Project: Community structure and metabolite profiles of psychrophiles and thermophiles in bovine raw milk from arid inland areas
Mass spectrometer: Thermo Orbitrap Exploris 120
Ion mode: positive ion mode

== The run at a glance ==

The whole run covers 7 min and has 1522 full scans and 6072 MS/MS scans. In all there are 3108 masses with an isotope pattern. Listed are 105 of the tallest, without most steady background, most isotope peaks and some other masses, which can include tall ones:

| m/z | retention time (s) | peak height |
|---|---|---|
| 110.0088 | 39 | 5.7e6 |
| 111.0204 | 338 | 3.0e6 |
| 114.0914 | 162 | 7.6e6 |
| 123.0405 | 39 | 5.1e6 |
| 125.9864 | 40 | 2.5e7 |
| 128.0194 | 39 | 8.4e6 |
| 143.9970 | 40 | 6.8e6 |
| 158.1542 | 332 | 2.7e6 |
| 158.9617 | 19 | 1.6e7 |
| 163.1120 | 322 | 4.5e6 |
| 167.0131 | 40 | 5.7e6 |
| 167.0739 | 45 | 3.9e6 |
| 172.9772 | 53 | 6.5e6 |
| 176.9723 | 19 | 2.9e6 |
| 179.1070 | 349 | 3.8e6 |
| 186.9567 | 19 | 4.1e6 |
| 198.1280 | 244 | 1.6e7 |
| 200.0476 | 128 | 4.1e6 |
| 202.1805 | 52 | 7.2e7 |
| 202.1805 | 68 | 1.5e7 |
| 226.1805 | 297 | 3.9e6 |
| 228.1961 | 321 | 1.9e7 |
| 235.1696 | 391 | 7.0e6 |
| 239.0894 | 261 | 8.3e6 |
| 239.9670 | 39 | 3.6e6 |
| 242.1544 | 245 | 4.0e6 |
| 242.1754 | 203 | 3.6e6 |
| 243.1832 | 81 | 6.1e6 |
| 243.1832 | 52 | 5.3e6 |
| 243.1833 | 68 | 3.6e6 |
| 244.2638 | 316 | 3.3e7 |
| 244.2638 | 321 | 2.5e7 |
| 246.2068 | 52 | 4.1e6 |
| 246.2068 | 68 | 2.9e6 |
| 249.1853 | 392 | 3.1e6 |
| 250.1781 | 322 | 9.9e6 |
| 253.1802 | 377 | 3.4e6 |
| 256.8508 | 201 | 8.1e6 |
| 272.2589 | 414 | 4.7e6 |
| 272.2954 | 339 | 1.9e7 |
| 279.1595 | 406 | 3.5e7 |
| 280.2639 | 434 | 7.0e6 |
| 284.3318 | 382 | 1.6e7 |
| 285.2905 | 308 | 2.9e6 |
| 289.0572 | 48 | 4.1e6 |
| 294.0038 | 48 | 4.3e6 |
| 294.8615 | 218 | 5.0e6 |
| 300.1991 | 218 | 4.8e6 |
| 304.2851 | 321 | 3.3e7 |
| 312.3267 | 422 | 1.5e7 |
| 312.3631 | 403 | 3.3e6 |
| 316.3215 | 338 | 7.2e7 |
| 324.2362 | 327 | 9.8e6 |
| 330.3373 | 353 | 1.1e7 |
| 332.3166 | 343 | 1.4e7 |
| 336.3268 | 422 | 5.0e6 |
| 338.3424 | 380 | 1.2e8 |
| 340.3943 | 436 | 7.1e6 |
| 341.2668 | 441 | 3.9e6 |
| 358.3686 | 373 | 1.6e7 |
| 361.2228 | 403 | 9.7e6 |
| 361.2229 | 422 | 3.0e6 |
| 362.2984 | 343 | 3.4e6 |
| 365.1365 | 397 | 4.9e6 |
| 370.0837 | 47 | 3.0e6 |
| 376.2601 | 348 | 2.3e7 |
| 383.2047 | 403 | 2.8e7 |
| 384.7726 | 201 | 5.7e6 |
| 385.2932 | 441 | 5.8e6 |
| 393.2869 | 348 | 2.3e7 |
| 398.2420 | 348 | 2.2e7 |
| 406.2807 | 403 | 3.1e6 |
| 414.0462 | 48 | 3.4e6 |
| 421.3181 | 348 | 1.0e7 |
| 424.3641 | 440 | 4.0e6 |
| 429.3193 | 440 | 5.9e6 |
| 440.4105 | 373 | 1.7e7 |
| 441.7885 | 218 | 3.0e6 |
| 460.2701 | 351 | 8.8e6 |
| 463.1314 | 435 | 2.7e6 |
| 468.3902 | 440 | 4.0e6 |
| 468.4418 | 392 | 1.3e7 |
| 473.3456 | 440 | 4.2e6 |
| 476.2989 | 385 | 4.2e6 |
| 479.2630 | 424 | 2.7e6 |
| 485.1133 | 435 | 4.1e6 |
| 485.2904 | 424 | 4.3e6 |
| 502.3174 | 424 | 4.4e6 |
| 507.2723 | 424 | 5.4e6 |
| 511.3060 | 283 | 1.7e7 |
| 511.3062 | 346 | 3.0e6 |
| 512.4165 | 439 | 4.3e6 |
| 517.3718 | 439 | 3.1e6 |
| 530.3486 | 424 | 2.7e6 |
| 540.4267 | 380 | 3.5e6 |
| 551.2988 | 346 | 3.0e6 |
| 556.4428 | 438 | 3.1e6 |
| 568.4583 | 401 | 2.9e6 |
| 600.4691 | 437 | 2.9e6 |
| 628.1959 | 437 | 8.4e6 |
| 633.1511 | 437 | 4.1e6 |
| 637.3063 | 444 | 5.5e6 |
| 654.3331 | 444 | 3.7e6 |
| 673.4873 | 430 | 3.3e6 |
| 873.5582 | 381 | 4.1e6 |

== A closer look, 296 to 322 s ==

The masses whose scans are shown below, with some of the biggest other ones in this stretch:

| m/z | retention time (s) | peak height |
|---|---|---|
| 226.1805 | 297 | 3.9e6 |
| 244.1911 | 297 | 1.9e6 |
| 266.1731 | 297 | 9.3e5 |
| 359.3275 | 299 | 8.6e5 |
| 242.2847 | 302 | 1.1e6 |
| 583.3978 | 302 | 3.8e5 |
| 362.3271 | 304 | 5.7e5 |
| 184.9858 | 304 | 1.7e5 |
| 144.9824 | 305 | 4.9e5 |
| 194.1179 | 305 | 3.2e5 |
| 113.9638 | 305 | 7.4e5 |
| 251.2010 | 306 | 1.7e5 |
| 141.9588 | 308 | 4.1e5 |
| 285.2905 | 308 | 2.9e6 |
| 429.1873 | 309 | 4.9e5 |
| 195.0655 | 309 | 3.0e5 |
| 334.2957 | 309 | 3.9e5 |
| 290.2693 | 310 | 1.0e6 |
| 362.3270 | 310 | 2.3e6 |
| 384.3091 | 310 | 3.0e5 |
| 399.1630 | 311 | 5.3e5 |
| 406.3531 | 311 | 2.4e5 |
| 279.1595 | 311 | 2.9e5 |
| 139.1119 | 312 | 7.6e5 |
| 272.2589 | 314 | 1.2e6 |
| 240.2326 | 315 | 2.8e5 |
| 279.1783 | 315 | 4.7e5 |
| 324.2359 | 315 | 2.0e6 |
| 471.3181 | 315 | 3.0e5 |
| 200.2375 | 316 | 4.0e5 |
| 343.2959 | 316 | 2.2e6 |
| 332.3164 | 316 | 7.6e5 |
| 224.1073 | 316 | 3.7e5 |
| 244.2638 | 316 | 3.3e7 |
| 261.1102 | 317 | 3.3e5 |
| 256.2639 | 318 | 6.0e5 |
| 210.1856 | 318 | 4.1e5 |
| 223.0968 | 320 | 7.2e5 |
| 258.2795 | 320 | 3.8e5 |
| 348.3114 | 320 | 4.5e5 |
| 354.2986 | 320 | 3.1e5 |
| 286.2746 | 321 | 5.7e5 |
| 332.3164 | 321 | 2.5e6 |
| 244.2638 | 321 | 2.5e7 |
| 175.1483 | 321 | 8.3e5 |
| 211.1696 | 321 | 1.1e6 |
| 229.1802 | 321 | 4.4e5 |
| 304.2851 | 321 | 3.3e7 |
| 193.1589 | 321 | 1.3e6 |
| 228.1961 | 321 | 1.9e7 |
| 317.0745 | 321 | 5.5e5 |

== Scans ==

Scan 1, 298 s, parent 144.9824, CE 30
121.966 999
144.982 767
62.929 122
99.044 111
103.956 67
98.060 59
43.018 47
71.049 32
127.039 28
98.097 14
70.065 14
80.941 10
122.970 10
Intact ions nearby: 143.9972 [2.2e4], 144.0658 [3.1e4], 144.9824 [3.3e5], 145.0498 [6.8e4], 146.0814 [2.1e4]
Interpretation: Likely inorganic or metal-containing ion. (p = 0.80)

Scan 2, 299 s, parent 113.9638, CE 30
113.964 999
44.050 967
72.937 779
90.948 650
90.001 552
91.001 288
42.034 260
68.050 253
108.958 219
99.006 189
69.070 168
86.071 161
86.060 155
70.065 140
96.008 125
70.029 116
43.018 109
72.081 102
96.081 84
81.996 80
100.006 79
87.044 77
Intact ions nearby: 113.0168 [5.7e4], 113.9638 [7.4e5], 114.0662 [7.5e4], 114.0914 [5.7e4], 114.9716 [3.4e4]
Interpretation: Reads as iron adduct ion (FeC2H4NO+). (p = 0.97)

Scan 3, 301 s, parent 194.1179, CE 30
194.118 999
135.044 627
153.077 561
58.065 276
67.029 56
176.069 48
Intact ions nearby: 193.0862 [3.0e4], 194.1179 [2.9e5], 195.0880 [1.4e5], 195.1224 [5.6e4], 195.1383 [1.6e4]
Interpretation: C11H16NO2+; most likely C11H15NO2 as [M+H]+. No structure assigned. (p = 0.80).
Annotated peaks: 58.065 C3H8N+; 135.044 C8H7O2+ loss of C3H9N; 194.118 C11H16NO2+ precursor
Candidates for C11H15NO2 [M+H]+, with the chance of each: 1,3-Benzodioxolylbutanamine, CCC(N)Cc1ccc2c(c1)OCO2: 0.28; other: 0.72

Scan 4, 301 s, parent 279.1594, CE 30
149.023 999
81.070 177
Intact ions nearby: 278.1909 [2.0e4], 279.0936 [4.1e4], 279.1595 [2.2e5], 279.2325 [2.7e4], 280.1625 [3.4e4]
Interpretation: C16H23O4+; most likely C16H22O4 as [M+H]+. No structure assigned. (p = 0.80). Class: Benzene and substituted derivatives. A better scan would help confirm this.
Annotated peaks: 81.070 C6H9+; 149.023 C8H5O3+

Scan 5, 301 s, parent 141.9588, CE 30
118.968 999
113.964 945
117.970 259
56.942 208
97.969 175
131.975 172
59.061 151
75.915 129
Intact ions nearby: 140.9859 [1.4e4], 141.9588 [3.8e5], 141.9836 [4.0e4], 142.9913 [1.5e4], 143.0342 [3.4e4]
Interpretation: Likely inorganic or metal-containing ion. (p = 0.80)

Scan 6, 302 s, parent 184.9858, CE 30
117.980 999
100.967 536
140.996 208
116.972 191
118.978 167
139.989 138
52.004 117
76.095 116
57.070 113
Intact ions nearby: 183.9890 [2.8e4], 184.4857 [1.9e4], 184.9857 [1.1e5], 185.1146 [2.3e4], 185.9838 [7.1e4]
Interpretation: Likely inorganic or metal-containing ion. (p = 0.80)

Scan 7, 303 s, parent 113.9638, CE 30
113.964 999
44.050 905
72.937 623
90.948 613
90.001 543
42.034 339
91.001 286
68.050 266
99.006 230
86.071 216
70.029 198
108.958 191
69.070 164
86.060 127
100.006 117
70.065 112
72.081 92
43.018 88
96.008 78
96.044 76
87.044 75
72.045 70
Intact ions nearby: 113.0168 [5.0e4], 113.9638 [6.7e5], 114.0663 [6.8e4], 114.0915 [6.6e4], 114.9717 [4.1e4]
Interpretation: Reads as iron adduct ion (FeC2H4NO+). (p = 0.97)

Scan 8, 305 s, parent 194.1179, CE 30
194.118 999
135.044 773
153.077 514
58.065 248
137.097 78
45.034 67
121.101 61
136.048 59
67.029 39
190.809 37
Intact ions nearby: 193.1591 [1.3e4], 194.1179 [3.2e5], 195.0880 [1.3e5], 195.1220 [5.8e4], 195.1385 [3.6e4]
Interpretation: The ion is C11H16NO2+. (p = 0.97).
Annotated peaks: 45.034 C2H5O+; 58.065 C3H8N+; 121.101 C9H13+ loss of C2H3NO2; 135.044 C8H7O2+ loss of C3H9N; 137.097 C9H13O+ loss of C2H3NO; 194.118 C11H16NO2+ precursor
Candidates for C11H15NO2 [M+H]+, with the chance of each: 1,3-Benzodioxolylbutanamine, CCC(N)Cc1ccc2c(c1)OCO2: 0.13; other: 0.87

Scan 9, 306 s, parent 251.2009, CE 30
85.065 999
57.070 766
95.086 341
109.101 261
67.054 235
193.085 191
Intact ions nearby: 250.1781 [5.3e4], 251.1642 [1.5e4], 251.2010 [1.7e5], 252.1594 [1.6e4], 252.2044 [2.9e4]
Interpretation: The ion is C16H27O2+. (p = 1.00).
Annotated peaks: 57.070 C4H9+; 67.054 C5H7+; 85.065 C5H9O+; 95.086 C7H11+; 109.101 C8H13+

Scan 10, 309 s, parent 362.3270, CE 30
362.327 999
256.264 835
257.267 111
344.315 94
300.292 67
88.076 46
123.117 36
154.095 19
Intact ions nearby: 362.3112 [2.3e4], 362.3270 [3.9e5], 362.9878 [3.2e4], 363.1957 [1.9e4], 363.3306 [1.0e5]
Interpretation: C20H44NO4+; most likely C20H43NO4 as [M+H]+. No structure assigned. (p = 0.97).
Annotated peaks: 88.076 C4H10NO+; 123.117 C9H15+; 256.264 C16H34NO+; 362.327 C20H44NO4+ precursor
Candidates for C20H43NO4 [M+H]+, with the chance of each: CCCCCCCCCCCCN(CCO)CCOCCOCCO (in silico): 0.15; CCCCCCCCCCCCN(CCOCCO)CCOCCO: 0.06; other: 0.79

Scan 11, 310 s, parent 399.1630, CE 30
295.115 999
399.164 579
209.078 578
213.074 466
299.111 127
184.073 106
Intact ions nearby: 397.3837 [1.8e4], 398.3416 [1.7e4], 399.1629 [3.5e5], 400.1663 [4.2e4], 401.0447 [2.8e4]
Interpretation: C17H28NaO9+; most likely C17H28O9 as [M+Na]+. No structure assigned. (p = 0.99).
Annotated peaks: 209.078 C9H14NaO4+; 213.074 C8H14NaO5+; 295.115 C13H20NaO6+; 299.111 C12H20NaO7+; 399.164 C17H28NaO9+ precursor
Candidates for C17H28O9 [M+Na]+, with the chance of each: COC(=O)CC(C)OC(=O)CC(C)OC(=O)CC(C)OC(=O)CC(C)O (in silico): 0.20; other: 0.80

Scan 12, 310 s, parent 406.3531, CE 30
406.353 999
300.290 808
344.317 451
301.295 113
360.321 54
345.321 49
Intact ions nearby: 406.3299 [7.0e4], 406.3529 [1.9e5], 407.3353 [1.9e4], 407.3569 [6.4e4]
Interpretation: C22H48NO5+; most likely C22H47NO5 as [M+H]+. No structure assigned. (p = 0.94).
Annotated peaks: 300.290 C18H38NO2+; 344.317 C20H42NO3+ loss of C2H6O2; 406.353 C22H48NO5+ precursor
Candidates for C22H47NO5 [M+H]+, with the chance of each: CCCCCCCCCCCCN(CCOCCO)CCOCCOCCO: 0.49; other: 0.51

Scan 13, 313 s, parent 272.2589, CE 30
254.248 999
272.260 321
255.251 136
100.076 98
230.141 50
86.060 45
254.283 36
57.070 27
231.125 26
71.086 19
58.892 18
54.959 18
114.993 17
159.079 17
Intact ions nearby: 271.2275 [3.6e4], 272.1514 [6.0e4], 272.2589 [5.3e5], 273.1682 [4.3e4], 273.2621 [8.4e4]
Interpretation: The ion is C16H34NO2+. Possibly formed in the source. (p = 1.00).
Annotated peaks: 86.060 C4H8NO+; 100.076 C5H10NO+; 254.248 C16H32NO+ loss of H2O; 272.260 C16H34NO2+ precursor

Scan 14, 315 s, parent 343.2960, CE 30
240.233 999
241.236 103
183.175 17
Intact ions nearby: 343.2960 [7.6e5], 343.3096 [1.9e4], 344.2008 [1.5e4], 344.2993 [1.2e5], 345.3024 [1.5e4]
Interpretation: The ion is C19H39N2O3+. (p = 1.00).
Annotated peaks: 240.233 C15H30NO+

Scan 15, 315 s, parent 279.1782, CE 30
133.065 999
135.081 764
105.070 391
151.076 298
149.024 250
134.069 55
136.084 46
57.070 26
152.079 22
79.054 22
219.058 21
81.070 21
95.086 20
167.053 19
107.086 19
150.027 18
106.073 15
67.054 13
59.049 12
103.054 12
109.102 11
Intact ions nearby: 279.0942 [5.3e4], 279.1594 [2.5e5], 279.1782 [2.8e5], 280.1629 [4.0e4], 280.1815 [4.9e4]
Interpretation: Fragments with one fitting formula: 135.081 C9H11O+, 105.070 C8H9+. Formula: undetermined. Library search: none. The spectrum may be mixed.

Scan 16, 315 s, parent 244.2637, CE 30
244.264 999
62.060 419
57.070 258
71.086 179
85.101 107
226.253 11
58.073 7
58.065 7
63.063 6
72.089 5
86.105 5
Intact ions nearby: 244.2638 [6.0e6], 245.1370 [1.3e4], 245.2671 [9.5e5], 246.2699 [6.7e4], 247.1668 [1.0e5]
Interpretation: C15H34NO+; most likely C15H33NO as [M+H]+. No structure assigned. (p = 0.99).
Annotated peaks: 57.070 C4H9+; 62.060 C2H8NO+; 71.086 C5H11+; 85.101 C6H13+; 244.264 C15H34NO+ precursor

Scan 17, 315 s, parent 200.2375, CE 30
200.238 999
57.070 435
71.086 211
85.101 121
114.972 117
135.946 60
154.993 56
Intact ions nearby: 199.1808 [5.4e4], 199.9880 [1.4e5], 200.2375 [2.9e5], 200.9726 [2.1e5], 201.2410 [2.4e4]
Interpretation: The ion is C13H30N+. (p = 1.00).
Annotated peaks: 57.070 C4H9+; 71.086 C5H11+; 85.101 C6H13+; 200.238 C13H30N+ precursor

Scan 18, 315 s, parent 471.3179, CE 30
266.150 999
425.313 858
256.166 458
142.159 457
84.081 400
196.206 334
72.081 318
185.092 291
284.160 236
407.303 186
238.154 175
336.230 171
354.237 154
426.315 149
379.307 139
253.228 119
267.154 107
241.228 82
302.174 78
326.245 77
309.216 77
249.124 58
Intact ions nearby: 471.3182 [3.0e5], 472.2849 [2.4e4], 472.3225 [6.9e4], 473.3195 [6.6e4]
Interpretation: Mass differences fit CH2O2 to 425.313, CH2O2 + H2O to 407.303. Fragments with one fitting formula: 142.159 C9H20N+, 84.081 C5H10N+, 72.081 C4H10N+. Ranked ion formulas (unconfirmed): C23H43N4O6+, score 0.38. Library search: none.

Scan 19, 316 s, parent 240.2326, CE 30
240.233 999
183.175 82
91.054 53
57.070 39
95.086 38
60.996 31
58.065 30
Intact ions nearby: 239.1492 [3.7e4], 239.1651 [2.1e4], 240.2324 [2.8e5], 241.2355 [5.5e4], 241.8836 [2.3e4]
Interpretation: Comes out with scan 14, which has this ion among its fragments, so it may be a piece broken off in the ion source. Going by this scan only: Ion formula probably C15H30NO+. Possibly formed in the source. (p = 0.88).
Annotated peaks: 57.070 C4H9+; 58.065 C3H8N+; 91.054 C7H7+; 95.086 C7H11+; 183.175 C12H23O+ loss of C3H7N; 240.233 C15H30NO+ precursor

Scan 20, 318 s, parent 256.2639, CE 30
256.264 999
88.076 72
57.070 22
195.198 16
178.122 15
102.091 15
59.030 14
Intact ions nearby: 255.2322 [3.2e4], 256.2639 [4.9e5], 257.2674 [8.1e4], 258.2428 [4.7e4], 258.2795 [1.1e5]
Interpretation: C16H34NO+; most likely C16H33NO as [M+H]+. No structure assigned. (p = 0.94).
Annotated peaks: 57.070 C4H9+; 88.076 C4H10NO+; 102.091 C5H12NO+; 256.264 C16H34NO+ precursor
Candidates for C16H33NO [M+H]+, with the chance of each: Palmitamide, CCCCCCCCCCCCCCCC(N)=O: 0.42; 4-Dodecylmorpholine, CCCCCCCCCCCCN1CCOCC1: 0.04; other: 0.54

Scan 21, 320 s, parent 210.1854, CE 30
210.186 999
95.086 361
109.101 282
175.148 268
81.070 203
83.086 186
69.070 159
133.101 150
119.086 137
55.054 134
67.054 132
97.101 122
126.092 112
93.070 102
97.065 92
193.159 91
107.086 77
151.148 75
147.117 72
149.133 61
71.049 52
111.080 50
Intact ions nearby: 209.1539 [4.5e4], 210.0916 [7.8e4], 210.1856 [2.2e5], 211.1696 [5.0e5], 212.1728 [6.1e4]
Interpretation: The ion is C13H24NO+. (p = 1.00).
Annotated peaks: 55.054 C4H7+; 67.054 C5H7+; 69.070 C5H9+; 71.049 C4H7O+; 81.070 C6H9+; 83.086 C6H11+; 93.070 C7H9+; 95.086 C7H11+; 97.065 C6H9O+; 97.101 C7H13+; 107.086 C8H11+; 109.101 C8H13+; 111.080 C7H11O+ loss of C6H13N; 126.092 C7H12NO+ loss of C6H12; 133.101 C10H13+; 147.117 C11H15+; 149.133 C11H17+ loss of C2H7NO; 151.148 C11H19+ loss of C2H5NO; 175.148 C13H19+ loss of H2O + NH3; 193.159 C13H21O+ loss of NH3; 210.186 C13H24NO+ precursor

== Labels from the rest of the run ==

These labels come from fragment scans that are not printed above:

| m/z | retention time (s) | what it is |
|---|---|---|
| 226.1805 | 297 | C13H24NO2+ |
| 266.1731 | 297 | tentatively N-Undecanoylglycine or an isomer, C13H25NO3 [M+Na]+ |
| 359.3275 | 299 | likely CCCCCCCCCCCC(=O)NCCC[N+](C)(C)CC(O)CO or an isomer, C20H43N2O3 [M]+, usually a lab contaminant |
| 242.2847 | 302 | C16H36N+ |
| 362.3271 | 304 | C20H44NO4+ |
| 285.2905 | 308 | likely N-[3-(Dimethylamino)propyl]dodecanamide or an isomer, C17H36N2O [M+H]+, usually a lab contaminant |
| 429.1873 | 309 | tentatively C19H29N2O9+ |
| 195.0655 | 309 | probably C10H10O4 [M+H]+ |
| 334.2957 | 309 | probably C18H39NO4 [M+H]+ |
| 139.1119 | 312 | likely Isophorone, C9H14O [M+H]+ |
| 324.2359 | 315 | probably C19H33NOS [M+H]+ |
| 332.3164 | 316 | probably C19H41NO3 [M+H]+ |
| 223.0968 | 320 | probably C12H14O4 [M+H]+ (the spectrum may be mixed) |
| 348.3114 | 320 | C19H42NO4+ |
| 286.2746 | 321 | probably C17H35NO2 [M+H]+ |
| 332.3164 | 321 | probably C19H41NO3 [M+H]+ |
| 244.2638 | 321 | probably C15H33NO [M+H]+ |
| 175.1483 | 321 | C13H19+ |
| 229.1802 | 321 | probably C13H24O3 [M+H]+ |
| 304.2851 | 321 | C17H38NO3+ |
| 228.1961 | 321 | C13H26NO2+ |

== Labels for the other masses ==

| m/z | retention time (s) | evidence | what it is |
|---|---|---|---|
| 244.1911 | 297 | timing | probably [M+H]+ of the molecule that gives 266.1731 (tentatively N-Undecanoylglycine or an isomer) |
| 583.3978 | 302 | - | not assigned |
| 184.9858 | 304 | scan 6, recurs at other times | probably an inorganic or metal-containing ion (perhaps background, or a peak's tail) |
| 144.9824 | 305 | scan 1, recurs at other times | probably an inorganic or metal-containing ion (perhaps background, or a peak's tail) |
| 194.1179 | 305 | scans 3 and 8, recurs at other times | probably C11H15NO2 [M+H]+ (perhaps background, or a peak's tail) |
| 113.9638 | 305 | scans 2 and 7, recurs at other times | probably an iron adduct ion (perhaps background, or a peak's tail) |
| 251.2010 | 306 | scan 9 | C16H27O2+ |
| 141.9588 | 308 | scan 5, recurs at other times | probably an inorganic or metal-containing ion (perhaps background, or a peak's tail) |
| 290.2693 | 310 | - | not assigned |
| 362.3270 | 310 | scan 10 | probably C20H43NO4 [M+H]+ |
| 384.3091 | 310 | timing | probably [M+Na]+ of the molecule that gives 362.3270 (C20H43NO4) |
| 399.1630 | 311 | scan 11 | probably C17H28O9 [M+Na]+ |
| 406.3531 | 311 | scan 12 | probably C22H47NO5 [M+H]+ |
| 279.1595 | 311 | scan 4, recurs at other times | probably C16H22O4 [M+H]+ (perhaps background, or a peak's tail) |
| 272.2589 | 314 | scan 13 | C16H34NO2+ |
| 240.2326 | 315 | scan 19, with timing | C15H30NO+, probably an in-source fragment of the molecule that gives 343.2959 (C19H39N2O3+) |
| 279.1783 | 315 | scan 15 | not assigned |
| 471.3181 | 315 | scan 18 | not assigned |
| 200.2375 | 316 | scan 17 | C13H30N+ |
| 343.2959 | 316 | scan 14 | C19H39N2O3+ |
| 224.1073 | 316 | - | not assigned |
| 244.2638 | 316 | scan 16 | probably C15H33NO [M+H]+ |
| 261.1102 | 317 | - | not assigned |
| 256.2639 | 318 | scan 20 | probably C16H33NO [M+H]+ |
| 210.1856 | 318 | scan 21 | C13H24NO+ |
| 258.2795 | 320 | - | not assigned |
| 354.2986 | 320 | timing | probably [M+Na]+ of the molecule that gives 332.3164 (C19H41NO3) |
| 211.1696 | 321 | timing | probably [M+H-H2O]+ of the molecule that gives 229.1802 (C13H24O3) |
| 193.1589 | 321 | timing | probably [M+H-2H2O]+ of the molecule that gives 229.1802 (C13H24O3) |
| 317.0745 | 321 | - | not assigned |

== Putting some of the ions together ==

- At 297 s, 2 masses probably come from one molecule, tentatively N-Undecanoylglycine or an isomer (C13H25NO3): 266.1731 [M+Na]+ and 244.1911 [M+H]+.
- At 310 s, 2 masses probably come from one molecule, C20H43NO4: 362.3270 [M+H]+ and 384.3091 [M+Na]+.
- At 321 s, 2 masses probably come from one molecule, C19H41NO3: 332.3164 [M+H]+ and 354.2986 [M+Na]+.
- At 321 s, 3 masses probably come from one molecule, C13H24O3: 229.1802 [M+H]+, 211.1696 [M+H-H2O]+ and 193.1589 [M+H-2H2O]+.